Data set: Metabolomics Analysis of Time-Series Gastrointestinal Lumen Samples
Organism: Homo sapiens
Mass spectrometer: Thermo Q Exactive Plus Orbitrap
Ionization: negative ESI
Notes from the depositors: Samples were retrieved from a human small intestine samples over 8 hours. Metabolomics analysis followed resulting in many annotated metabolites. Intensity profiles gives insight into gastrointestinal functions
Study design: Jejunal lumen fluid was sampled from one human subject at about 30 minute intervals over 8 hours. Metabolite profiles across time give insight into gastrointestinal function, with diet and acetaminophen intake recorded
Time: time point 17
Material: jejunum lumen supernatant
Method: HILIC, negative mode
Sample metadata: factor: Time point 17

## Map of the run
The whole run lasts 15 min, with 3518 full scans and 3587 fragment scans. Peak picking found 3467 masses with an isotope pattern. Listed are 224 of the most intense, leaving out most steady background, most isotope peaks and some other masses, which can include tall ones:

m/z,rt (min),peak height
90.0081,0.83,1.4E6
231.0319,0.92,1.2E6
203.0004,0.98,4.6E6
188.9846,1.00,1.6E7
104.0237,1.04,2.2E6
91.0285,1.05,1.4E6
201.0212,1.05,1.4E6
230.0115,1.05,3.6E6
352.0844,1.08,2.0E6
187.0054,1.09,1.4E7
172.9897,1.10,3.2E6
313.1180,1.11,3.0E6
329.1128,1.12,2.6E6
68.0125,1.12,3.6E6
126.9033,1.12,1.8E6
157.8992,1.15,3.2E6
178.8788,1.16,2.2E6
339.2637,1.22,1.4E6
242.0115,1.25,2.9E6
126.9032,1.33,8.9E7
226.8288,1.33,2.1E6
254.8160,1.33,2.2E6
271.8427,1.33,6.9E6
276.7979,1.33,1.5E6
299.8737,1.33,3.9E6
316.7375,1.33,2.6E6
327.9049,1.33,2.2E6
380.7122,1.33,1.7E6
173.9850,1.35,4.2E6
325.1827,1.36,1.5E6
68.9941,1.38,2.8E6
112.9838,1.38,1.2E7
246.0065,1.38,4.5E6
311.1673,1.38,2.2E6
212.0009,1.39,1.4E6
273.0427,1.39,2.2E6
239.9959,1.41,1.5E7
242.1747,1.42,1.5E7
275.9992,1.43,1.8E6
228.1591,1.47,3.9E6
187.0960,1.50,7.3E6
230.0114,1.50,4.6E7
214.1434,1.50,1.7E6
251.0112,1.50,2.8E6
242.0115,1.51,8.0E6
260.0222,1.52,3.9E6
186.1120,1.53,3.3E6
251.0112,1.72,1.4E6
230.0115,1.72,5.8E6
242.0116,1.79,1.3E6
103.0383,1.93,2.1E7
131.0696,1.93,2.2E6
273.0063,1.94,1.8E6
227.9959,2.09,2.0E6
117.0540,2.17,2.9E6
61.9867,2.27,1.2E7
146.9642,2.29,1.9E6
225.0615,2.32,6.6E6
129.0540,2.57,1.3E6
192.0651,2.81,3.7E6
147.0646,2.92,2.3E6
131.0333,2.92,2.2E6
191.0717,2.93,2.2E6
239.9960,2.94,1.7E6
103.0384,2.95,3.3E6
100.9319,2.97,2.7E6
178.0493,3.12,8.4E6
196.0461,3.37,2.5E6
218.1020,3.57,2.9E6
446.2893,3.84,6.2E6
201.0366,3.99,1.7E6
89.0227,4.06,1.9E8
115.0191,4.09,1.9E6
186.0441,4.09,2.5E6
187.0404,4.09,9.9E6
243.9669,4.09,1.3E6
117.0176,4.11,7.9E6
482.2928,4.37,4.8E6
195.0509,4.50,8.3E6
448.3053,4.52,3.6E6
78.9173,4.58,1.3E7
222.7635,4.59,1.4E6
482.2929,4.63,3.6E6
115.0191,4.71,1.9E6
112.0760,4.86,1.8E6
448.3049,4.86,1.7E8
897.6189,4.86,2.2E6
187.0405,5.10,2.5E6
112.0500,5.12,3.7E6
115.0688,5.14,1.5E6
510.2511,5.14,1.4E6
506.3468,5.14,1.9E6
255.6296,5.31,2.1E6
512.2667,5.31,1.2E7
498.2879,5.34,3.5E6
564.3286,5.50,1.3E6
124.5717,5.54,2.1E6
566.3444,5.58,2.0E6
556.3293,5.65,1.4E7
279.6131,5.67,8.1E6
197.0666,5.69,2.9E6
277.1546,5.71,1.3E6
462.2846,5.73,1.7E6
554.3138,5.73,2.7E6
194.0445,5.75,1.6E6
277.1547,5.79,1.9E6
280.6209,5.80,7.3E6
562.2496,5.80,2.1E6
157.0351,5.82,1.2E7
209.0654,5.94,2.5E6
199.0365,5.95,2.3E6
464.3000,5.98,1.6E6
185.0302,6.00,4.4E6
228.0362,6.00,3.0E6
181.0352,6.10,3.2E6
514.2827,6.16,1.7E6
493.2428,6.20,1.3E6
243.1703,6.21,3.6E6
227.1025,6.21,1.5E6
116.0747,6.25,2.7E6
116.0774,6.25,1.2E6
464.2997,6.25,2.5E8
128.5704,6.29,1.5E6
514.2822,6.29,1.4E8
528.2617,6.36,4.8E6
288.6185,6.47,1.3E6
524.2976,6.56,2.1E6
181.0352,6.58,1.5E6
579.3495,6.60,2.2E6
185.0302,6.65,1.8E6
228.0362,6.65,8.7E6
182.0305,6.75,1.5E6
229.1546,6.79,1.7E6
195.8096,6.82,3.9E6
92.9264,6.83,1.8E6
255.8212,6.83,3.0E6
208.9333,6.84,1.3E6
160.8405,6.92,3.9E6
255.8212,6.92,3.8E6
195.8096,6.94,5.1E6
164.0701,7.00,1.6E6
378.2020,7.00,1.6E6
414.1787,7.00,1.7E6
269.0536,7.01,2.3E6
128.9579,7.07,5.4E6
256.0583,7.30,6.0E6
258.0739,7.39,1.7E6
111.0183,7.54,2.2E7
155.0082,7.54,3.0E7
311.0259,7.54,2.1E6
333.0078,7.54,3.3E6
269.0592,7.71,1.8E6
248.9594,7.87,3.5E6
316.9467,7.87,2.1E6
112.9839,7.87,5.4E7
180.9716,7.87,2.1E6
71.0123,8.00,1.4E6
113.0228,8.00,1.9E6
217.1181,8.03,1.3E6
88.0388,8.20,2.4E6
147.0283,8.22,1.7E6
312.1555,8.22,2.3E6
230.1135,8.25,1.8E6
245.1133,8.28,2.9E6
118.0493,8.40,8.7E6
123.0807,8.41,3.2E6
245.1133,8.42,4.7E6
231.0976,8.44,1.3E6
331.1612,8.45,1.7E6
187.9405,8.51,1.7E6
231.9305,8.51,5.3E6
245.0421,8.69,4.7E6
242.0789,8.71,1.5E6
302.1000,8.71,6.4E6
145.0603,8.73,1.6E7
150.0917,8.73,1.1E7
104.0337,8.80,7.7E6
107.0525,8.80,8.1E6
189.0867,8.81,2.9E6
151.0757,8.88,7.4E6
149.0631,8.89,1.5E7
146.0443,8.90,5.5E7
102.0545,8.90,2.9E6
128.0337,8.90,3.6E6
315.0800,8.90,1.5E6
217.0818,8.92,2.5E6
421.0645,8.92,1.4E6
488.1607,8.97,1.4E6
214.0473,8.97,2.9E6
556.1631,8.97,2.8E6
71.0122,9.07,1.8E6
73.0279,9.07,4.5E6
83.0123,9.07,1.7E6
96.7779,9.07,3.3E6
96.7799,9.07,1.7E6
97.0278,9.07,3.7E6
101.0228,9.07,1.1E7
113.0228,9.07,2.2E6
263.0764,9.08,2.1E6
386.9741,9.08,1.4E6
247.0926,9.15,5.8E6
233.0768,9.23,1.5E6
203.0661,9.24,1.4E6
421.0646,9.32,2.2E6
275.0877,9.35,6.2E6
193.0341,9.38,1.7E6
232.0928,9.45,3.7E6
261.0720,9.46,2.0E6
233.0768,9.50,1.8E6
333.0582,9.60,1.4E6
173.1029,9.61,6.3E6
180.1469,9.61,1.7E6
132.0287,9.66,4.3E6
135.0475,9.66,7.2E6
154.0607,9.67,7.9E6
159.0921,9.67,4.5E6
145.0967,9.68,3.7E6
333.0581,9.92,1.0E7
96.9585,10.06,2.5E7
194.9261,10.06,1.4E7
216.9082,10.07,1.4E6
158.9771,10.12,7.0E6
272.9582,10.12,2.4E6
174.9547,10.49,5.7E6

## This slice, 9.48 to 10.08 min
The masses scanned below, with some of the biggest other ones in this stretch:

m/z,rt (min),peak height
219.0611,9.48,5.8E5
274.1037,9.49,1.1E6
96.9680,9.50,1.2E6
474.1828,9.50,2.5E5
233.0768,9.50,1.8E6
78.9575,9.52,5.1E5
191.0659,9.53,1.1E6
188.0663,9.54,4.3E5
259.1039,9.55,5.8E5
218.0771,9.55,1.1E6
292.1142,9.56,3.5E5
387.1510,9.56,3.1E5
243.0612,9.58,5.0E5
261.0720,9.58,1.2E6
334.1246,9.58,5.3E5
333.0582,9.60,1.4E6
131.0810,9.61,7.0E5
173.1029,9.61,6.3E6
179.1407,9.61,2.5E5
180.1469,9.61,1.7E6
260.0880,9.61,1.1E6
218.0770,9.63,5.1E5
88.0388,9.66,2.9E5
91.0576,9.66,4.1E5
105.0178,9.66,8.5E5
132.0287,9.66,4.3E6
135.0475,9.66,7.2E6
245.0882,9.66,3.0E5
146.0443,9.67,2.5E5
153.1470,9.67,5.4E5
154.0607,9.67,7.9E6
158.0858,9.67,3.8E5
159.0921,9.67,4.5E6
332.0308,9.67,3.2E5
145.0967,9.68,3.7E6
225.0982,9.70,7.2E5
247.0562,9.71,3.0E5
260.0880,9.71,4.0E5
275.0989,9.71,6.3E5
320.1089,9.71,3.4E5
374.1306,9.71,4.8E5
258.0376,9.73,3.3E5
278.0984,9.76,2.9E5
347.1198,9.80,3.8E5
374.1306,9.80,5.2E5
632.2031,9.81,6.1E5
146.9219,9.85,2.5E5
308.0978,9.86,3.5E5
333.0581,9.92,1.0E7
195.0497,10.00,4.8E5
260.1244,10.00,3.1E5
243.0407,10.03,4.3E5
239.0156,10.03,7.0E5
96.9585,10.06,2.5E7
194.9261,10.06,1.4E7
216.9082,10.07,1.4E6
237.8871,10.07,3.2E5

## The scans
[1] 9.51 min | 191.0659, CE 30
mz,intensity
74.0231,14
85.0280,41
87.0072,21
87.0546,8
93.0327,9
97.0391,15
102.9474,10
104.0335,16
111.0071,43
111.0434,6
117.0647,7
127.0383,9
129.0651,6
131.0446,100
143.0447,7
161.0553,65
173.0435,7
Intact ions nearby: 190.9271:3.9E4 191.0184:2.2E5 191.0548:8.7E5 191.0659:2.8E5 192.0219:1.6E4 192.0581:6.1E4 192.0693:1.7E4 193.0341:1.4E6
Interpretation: The ion is C6H11N2O5-. Class: Carboxylic acids and derivatives. This scan alone may not settle the call. The spectrum may be mixed.
Peaks: 161.0553 C5H9N2O4-; 143.0447 C5H7N2O3-; 131.0446 C4H7N2O3-; 129.0651 C5H9N2O2-; 117.0647 C4H9N2O2-; 111.0071 C5H3O3-; 104.0335 C3H6NO3-; 97.0391 C4H5N2O-; 87.0546 C3H7N2O-; 87.0072 C3H3O3-; 85.0280 C4H5O2-; 74.0231 C2H4NO2-

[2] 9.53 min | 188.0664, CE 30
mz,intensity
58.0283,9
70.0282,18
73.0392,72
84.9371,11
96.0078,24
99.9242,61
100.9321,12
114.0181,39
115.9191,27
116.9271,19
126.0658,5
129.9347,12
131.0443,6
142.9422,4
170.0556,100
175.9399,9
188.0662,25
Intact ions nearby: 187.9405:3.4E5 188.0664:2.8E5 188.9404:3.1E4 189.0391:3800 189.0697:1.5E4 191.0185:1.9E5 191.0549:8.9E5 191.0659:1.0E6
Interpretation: The ion is C6H10N3O4-. May be an in-source fragment.
Peaks: 188.0662 precursor; 170.0556 C6H8N3O3-; 131.0443 C4H7N2O3-; 126.0658 C5H8N3O-; 114.0181 C4H4NO3-; 96.0078 C4H2NO2-; 73.0392 C2H5N2O-; 70.0282 C3H4NO-; 58.0283 C2H4NO-

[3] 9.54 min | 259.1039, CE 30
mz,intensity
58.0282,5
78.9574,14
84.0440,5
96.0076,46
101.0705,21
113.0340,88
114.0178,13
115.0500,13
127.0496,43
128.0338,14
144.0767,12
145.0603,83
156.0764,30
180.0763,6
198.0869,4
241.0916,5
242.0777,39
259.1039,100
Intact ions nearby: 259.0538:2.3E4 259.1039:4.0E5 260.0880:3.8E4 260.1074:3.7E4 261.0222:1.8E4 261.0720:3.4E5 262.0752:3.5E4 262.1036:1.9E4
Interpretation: Tentatively Asn-Gln, NC(=O)CCC(NC(=O)C(N)CC(N)=O)C(=O)O or a related isomer (C9H16N4O5, [M-H]-). Class: Carboxylic acids and derivatives.
Peaks: 259.1039 precursor; 242.0777 C9H12N3O5-; 241.0916 C9H13N4O4-; 198.0869 C8H12N3O3-; 180.0763 C8H10N3O2-; 156.0764 C6H10N3O2-; 145.0603 C5H9N2O3-; 144.0767 C5H10N3O2-; 128.0338 C5H6NO3-; 127.0496 C5H7N2O2-; 115.0500 C4H7N2O2-; 114.0178 C4H4NO3-; 113.0340 C4H5N2O2-; 101.0705 C4H9N2O-; 96.0076 C4H2NO2-; 84.0440 C4H6NO-; 58.0282 C2H4NO-

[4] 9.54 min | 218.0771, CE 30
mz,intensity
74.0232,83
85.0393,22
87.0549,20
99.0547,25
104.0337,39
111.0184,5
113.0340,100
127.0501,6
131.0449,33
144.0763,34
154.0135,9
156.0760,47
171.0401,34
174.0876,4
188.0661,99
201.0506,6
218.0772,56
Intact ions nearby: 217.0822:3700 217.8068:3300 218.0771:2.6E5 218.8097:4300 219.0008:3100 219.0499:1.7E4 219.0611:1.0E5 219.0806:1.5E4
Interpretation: Likely formula C7H13N3O5 ([M-H]-, ion C7H12N3O5-).
Possible structures for C7H13N3O5 [M-H]- (probability): Gly-Gly-Ser, NCC(=O)NCC(=O)NC(CO)C(=O)O: 35%; Asparaginyl-Serine, NC(=O)CC(N)C(=O)NC(CO)C(=O)O: 5%; not listed: 60%
Peaks: 218.0772 precursor; 201.0506 C7H9N2O5-; 188.0661 C6H10N3O4-; 174.0876 C6H12N3O3-; 171.0401 C6H7N2O4-; 156.0760 C6H10N3O2-; 154.0135 C6H4NO4-; 144.0763 C5H10N3O2-; 131.0449 C4H7N2O3-; 127.0501 C5H7N2O2-; 113.0340 C4H5N2O2-; 111.0184 C4H3N2O2-; 104.0337 C3H6NO3-; 99.0547 C4H7N2O-; 87.0549 C3H7N2O-; 85.0393 C3H5N2O-; 74.0232 C2H4NO2-

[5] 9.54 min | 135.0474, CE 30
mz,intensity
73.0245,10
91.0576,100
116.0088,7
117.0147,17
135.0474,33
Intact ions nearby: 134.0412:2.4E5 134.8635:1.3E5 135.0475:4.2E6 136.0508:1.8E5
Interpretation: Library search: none. Tentative formulas, best first: C5H11O2S- 0.22. Precursor loses CO2 to 91.0576.

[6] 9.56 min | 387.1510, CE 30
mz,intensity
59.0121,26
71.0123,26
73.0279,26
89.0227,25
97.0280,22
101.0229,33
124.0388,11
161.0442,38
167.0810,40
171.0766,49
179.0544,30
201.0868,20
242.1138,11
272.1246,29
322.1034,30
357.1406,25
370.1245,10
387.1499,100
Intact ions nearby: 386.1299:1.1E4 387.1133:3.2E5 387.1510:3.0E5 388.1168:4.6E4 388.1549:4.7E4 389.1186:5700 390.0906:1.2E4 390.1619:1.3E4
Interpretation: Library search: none. Tentative formulas, best first: C15H23N4O8- 0.68. The first would be C15H24N4O8 as [M-H]-. Assuming C15H23N4O8-: peaks explained: 370.1245 C15H20N3O8-, 357.1406 C14H21N4O7-, 322.1034 C14H16N3O6-, 201.0868 C8H13N2O4-, 171.0766 C7H11N2O3-, 167.0810 C8H11N2O2-, 124.0388 C6H6NO2-, 101.0229 C4H5O3-, 97.0280 C5H5O2-, 89.0227 C3H5O3-, 73.0279 C3H5O2-, 71.0123 C3H3O2-. Precursor loses CH2O to 357.1406. The spectrum may be mixed.

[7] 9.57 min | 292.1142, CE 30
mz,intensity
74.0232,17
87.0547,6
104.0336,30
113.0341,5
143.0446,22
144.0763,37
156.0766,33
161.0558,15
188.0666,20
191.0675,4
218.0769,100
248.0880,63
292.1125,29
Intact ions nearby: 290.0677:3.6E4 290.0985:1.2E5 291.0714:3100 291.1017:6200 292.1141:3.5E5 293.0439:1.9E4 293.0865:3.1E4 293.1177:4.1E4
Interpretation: Ion formula probably C10H18N3O7-.
Peaks: 292.1125 precursor; 218.0769 C7H12N3O5-; 188.0666 C6H10N3O4-; 161.0558 C5H9N2O4-; 156.0766 C6H10N3O2-; 144.0763 C5H10N3O2-; 143.0446 C5H7N2O3-; 113.0341 C4H5N2O2-; 104.0336 C3H6NO3-; 87.0547 C3H7N2O-; 74.0232 C2H4NO2-

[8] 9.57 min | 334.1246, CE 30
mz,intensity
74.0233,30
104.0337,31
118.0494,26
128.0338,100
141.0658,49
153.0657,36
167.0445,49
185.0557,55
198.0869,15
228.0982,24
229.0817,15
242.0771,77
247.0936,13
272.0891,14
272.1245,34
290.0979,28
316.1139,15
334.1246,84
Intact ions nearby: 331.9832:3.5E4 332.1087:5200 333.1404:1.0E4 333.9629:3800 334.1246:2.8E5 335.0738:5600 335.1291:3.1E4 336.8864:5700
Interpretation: The ion is C12H20N3O8-.
Peaks: 334.1246 precursor; 316.1139 C12H18N3O7-; 272.1245 C11H18N3O5-; 229.0817 C9H13N2O5-; 198.0869 C8H12N3O3-; 185.0557 C7H9N2O4-; 167.0445 C7H7N2O3-; 153.0657 C7H9N2O2-; 141.0658 C6H9N2O2-; 128.0338 C5H6NO3-; 118.0494 C4H8NO3-; 104.0337 C3H6NO3-; 74.0233 C2H4NO2-

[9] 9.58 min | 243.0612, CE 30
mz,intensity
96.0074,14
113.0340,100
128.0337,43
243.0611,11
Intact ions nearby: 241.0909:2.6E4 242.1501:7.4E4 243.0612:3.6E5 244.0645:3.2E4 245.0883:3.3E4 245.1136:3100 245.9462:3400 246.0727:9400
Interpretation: The ion is C9H11N2O6-.
Peaks: 243.0611 precursor; 128.0337 C5H6NO3-; 113.0340 C4H5N2O2-; 96.0074 C4H2NO2-

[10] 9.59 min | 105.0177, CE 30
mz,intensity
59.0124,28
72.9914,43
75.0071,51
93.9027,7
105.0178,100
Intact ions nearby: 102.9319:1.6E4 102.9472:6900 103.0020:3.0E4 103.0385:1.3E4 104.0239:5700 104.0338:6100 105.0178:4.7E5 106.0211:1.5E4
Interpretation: Ion formula probably C3H5O4-.
Peaks: 105.0178 precursor; 75.0071 C2H3O3-; 72.9914 C2HO3-; 59.0124 C2H3O2-

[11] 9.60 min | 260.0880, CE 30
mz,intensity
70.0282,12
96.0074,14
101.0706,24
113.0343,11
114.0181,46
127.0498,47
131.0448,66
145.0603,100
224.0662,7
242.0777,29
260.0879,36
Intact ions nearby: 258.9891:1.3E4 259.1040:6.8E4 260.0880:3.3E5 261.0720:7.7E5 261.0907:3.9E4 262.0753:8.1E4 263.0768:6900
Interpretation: Likely formula C9H15N3O6 ([M-H]-, ion C9H14N3O6-). Class: Carboxylic acids and derivatives.
Possible structures for C9H15N3O6 [M-H]- (probability): aspartylglutamine, NC(=O)CCC(NC(=O)C(N)CC(=O)O)C(=O)O: 29%; glu-asn, NC(=O)CC(NC(=O)C(N)CCC(=O)O)C(=O)O: 13%; not listed: 58%
Peaks: 260.0879 precursor; 242.0777 C9H12N3O5-; 224.0662 C9H10N3O4-; 145.0603 C5H9N2O3-; 131.0448 C4H7N2O3-; 127.0498 C5H7N2O2-; 114.0181 C4H4NO3-; 113.0343 C4H5N2O2-; 101.0706 C4H9N2O-; 96.0074 C4H2NO2-; 70.0282 C3H4NO-

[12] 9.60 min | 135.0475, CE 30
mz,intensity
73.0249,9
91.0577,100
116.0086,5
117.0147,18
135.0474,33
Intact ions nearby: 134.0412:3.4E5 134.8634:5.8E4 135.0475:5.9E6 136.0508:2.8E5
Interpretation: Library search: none. Tentative formulas, best first: C5H11O2S- 0.10. Precursor loses CO2 to 91.0577.

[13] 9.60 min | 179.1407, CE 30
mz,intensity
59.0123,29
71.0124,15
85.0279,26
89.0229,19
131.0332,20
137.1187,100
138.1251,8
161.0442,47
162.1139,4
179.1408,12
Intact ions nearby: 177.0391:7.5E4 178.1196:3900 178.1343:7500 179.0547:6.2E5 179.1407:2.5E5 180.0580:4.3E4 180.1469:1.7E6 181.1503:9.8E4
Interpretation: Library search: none. No formula scored well. The spectrum may be mixed.

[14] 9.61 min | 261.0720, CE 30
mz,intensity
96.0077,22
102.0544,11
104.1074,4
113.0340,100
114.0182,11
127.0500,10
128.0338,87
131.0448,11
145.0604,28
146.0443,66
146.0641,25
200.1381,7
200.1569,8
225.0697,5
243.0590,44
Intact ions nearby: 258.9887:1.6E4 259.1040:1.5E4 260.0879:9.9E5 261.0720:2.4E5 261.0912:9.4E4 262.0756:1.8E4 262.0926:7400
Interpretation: [M-H]- of Asp-Glu (C9H14N2O7); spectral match. NC(CC(=O)O)C(=O)NC(CCC(=O)O)C(=O)O.
Peaks: 243.0590 C9H11N2O6-; 146.0443 C5H8NO4- from *NC(CCC(=O)O)C(=O)O; 128.0338 C5H6NO3-; 114.0182 C4H4NO3- from *C(=O)C(N)CC(=O)O; 113.0340 C4H5N2O2-; 102.0544 C4H8NO2-; 96.0077 C4H2NO2-

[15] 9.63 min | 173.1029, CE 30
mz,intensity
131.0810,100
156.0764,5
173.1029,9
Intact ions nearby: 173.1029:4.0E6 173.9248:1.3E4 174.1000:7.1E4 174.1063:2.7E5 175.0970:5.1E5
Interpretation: Best structure, with high confidence: Arginine, NC(N)=NCCCC(N)C(=O)O (C6H14N4O2, [M-H]-).
Possible structures for C6H14N4O2 [M-H]- (probability): Arginine, NC(N)=NCCCC(N)C(=O)O: 92%; not listed: 8%
Peaks: 173.1029 precursor; 156.0764 C6H10N3O2-; 131.0810 C5H11N2O2-

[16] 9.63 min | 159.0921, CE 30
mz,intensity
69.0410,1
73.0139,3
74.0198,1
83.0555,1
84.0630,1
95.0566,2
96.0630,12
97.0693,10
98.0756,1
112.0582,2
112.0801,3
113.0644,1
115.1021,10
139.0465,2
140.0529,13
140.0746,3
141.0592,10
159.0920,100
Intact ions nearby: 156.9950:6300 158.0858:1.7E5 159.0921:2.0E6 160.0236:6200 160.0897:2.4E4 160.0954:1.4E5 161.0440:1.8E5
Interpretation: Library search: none. No formula scored well. Precursor loses CO2 to 115.1021.

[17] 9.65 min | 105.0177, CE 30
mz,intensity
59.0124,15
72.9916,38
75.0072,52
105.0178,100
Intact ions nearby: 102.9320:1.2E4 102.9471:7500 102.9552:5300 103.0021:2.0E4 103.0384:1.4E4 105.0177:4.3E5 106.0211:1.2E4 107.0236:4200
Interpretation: Ion formula probably C3H5O4-.
Peaks: 105.0178 precursor; 75.0072 C2H3O3-; 72.9916 C2HO3-; 59.0124 C2H3O2-

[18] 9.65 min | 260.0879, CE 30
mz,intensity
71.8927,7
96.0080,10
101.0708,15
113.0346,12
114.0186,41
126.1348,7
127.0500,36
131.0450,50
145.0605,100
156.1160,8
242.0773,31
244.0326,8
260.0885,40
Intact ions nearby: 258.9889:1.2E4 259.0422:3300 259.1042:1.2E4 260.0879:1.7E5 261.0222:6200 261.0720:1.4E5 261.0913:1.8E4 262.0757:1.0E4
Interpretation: Likely formula C9H15N3O6 ([M-H]-, ion C9H14N3O6-). Class: Carboxylic acids and derivatives.
Possible structures for C9H15N3O6 [M-H]- (probability): aspartylglutamine, NC(=O)CCC(NC(=O)C(N)CC(=O)O)C(=O)O: 29%; glu-asn, NC(=O)CC(NC(=O)C(N)CCC(=O)O)C(=O)O: 13%; not listed: 58%
Peaks: 260.0885 precursor; 242.0773 C9H12N3O5-; 145.0605 C5H9N2O3-; 131.0450 C4H7N2O3-; 127.0500 C5H7N2O2-; 114.0186 C4H4NO3-; 113.0346 C4H5N2O2-; 101.0708 C4H9N2O-; 96.0080 C4H2NO2-

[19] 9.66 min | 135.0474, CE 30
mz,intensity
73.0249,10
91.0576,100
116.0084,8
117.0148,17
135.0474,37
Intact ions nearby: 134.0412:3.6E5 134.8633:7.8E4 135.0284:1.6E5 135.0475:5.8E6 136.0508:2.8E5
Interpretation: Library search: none. Tentative formulas, best first: C5H11O2S- 0.15. Precursor loses CO2 to 91.0576.

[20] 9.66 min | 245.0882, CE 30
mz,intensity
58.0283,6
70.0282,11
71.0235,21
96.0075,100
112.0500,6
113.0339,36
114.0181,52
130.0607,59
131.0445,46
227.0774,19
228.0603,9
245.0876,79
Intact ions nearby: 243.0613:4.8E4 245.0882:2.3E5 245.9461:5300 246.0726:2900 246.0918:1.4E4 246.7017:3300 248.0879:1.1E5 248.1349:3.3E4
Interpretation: The ion is C8H13N4O5-. Class: Carboxylic acids and derivatives.
Peaks: 245.0876 precursor; 228.0603 C8H10N3O5-; 227.0774 C8H11N4O4-; 131.0445 C4H7N2O3-; 130.0607 C4H8N3O2-; 114.0181 C4H4NO3-; 113.0339 C4H5N2O2-; 112.0500 C4H6N3O-; 96.0075 C4H2NO2-; 71.0235 C2H3N2O-; 70.0282 C3H4NO-; 58.0283 C2H4NO-

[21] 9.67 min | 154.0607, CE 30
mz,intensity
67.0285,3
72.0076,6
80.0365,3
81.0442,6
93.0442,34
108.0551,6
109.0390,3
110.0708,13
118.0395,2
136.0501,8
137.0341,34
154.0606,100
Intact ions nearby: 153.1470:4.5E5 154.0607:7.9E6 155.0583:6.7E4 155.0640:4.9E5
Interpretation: [M-H]- of histidine (C6H9N3O2); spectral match. NC(Cc1c[nH]cn1)C(=O)O.
Peaks: 154.0606 precursor; 137.0341 C6H5N2O2-; 136.0501 C6H6N3O-; 118.0395 C6H4N3-; 110.0708 C5H8N3-; 109.0390 C5H5N2O-; 108.0551 C5H6N3-; 93.0442 C5H5N2-; 81.0442 C4H5N2- from *Cc1c[nH]cn1; 72.0076 C2H2NO2-; 67.0285 C3H3N2-

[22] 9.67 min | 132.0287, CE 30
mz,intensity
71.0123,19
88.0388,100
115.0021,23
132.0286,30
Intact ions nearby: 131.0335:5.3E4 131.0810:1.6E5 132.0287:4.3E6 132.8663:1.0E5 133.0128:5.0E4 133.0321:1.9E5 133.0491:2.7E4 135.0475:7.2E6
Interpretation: The ion is C4H6NO4-.
Peaks: 132.0286 precursor; 115.0021 C4H3O4-; 88.0388 C3H6NO2-; 71.0123 C3H3O2-

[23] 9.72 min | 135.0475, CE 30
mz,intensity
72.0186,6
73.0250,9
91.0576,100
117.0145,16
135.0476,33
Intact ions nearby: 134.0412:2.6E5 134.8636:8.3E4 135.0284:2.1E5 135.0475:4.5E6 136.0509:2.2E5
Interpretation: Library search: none. Tentative formulas, best first: C5H11O2S- 0.10. Precursor loses CO2 to 91.0576.

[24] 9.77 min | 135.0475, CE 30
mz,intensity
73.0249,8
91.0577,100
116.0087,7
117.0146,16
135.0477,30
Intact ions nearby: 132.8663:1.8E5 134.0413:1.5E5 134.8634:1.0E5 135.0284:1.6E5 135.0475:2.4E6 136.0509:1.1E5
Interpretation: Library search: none. Tentative formulas, best first: C5H11O2S- 0.15. Precursor loses CO2 to 91.0577.

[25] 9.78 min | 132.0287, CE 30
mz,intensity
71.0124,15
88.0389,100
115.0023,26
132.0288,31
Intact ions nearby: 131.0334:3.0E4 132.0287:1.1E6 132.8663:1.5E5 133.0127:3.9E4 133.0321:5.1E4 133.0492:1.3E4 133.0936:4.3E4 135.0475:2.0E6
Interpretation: Tentatively Aspartic acid, NC(CC(=O)O)C(=O)O (C4H7NO4, [M-H]-).
Possible structures for C4H7NO4 [M-H]- (probability): Aspartic acid, NC(CC(=O)O)C(=O)O: 55%; not listed: 45%
Peaks: 132.0288 precursor; 115.0023 C4H3O4-; 88.0389 C3H6NO2-; 71.0124 C3H3O2-

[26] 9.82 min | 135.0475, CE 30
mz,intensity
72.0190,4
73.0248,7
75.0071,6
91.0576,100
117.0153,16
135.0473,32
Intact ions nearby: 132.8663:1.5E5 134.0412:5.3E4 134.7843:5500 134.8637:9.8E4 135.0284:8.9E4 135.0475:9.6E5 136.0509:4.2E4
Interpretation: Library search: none. Tentative formulas, best first: C5H11O2S- 0.10. Precursor loses CO2 to 91.0576.

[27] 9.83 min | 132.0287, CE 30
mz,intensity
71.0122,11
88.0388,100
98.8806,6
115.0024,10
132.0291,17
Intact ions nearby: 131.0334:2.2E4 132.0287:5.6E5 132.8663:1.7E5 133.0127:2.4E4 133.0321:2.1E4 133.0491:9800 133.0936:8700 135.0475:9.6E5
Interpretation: Tentatively Aspartic acid, NC(CC(=O)O)C(=O)O (C4H7NO4, [M-H]-).
Possible structures for C4H7NO4 [M-H]- (probability): Aspartic acid, NC(CC(=O)O)C(=O)O: 55%; not listed: 45%
Peaks: 132.0291 precursor; 115.0024 C4H3O4-; 88.0388 C3H6NO2-; 71.0122 C3H3O2-

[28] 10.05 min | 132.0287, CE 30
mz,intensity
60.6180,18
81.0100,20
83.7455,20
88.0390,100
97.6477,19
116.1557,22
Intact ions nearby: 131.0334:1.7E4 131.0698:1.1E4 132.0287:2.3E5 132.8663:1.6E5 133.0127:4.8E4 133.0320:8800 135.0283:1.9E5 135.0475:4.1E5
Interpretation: Ion formula probably C4H6NO4-.
Possible structures for C4H7NO4 [M-H]- (probability): Aspartic acid, NC(CC(=O)O)C(=O)O: 32%; not listed: 68%
Peaks: 88.0390 C3H6NO2-

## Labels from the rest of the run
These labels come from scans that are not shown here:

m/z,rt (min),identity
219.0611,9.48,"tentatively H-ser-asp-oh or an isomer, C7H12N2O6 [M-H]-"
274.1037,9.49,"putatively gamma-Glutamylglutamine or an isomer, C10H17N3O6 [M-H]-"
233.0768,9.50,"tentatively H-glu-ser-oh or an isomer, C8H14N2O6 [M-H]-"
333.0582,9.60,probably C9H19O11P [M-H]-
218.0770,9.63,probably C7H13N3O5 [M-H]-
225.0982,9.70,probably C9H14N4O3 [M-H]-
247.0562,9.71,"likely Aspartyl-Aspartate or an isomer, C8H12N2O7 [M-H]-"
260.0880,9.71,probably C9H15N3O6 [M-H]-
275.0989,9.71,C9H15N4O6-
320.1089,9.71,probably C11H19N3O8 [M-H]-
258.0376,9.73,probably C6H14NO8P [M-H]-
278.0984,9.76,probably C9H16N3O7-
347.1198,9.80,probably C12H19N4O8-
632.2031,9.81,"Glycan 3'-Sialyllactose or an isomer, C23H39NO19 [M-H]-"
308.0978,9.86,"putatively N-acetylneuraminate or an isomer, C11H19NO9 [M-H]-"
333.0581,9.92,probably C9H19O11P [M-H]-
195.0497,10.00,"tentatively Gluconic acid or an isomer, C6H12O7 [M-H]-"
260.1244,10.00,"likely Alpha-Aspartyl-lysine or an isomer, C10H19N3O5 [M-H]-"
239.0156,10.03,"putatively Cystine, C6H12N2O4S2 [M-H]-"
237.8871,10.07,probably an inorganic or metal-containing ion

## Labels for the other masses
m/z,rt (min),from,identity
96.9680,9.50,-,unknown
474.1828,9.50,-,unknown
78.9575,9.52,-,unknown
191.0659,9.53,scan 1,probably C6H11N2O5- (the spectrum may be mixed)
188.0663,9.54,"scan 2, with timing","C6H10N3O4-, probably an in-source fragment of the molecule that gives 218.0771 (C7H13N3O5)"
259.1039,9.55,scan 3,"tentatively Asn-Gln or an isomer, C9H16N4O5 [M-H]-"
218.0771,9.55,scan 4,probably C7H13N3O5 [M-H]-
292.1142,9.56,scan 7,tentatively C10H18N3O7-
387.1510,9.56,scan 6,unknown
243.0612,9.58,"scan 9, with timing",probably [M-H-H2O]- of the molecule that gives 261.0720 (putatively Asp-Glu)
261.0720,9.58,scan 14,"putatively Asp-Glu, C9H14N2O7 [M-H]-"
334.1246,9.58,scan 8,C12H20N3O8-
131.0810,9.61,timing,probably an in-source fragment of the molecule that gives 173.1029 (Arginine)
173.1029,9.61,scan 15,"Arginine, C6H14N4O2 [M-H]-"
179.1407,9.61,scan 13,unknown
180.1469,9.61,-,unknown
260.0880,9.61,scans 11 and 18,probably C9H15N3O6 [M-H]-
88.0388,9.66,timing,probably an in-source fragment of the molecule that gives 132.0287 (tentatively Aspartic acid)
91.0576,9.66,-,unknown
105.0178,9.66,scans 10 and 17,tentatively C3H5O4-
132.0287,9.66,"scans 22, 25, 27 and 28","tentatively Aspartic acid, C4H7NO4 [M-H]-"
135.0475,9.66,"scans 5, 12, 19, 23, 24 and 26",unknown
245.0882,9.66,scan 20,C8H13N4O5-
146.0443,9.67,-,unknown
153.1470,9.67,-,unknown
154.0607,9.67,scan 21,"putatively histidine, C6H9N3O2 [M-H]-"
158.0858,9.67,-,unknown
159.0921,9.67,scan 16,unknown
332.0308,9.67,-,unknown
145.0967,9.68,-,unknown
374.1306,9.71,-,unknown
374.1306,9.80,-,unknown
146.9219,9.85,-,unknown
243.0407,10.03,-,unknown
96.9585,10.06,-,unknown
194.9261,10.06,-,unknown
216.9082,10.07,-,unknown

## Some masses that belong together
- At 9.55 min, 2 masses probably come from one molecule, C7H13N3O5: 218.0771 [M-H]- and 188.0663 fragment.
- At 9.58 min, 2 masses probably come from one molecule, putatively Asp-Glu (C9H14N2O7): 261.0720 [M-H]- and 243.0612 [M-H-H2O]-.
- At 9.61 min, 2 masses probably come from one molecule, Arginine (C6H14N4O2): 173.1029 [M-H]- and 131.0810 fragment.
- At 9.66 min, 2 masses probably come from one molecule, tentatively Aspartic acid (C4H7NO4): 132.0287 [M-H]- and 88.0388 fragment.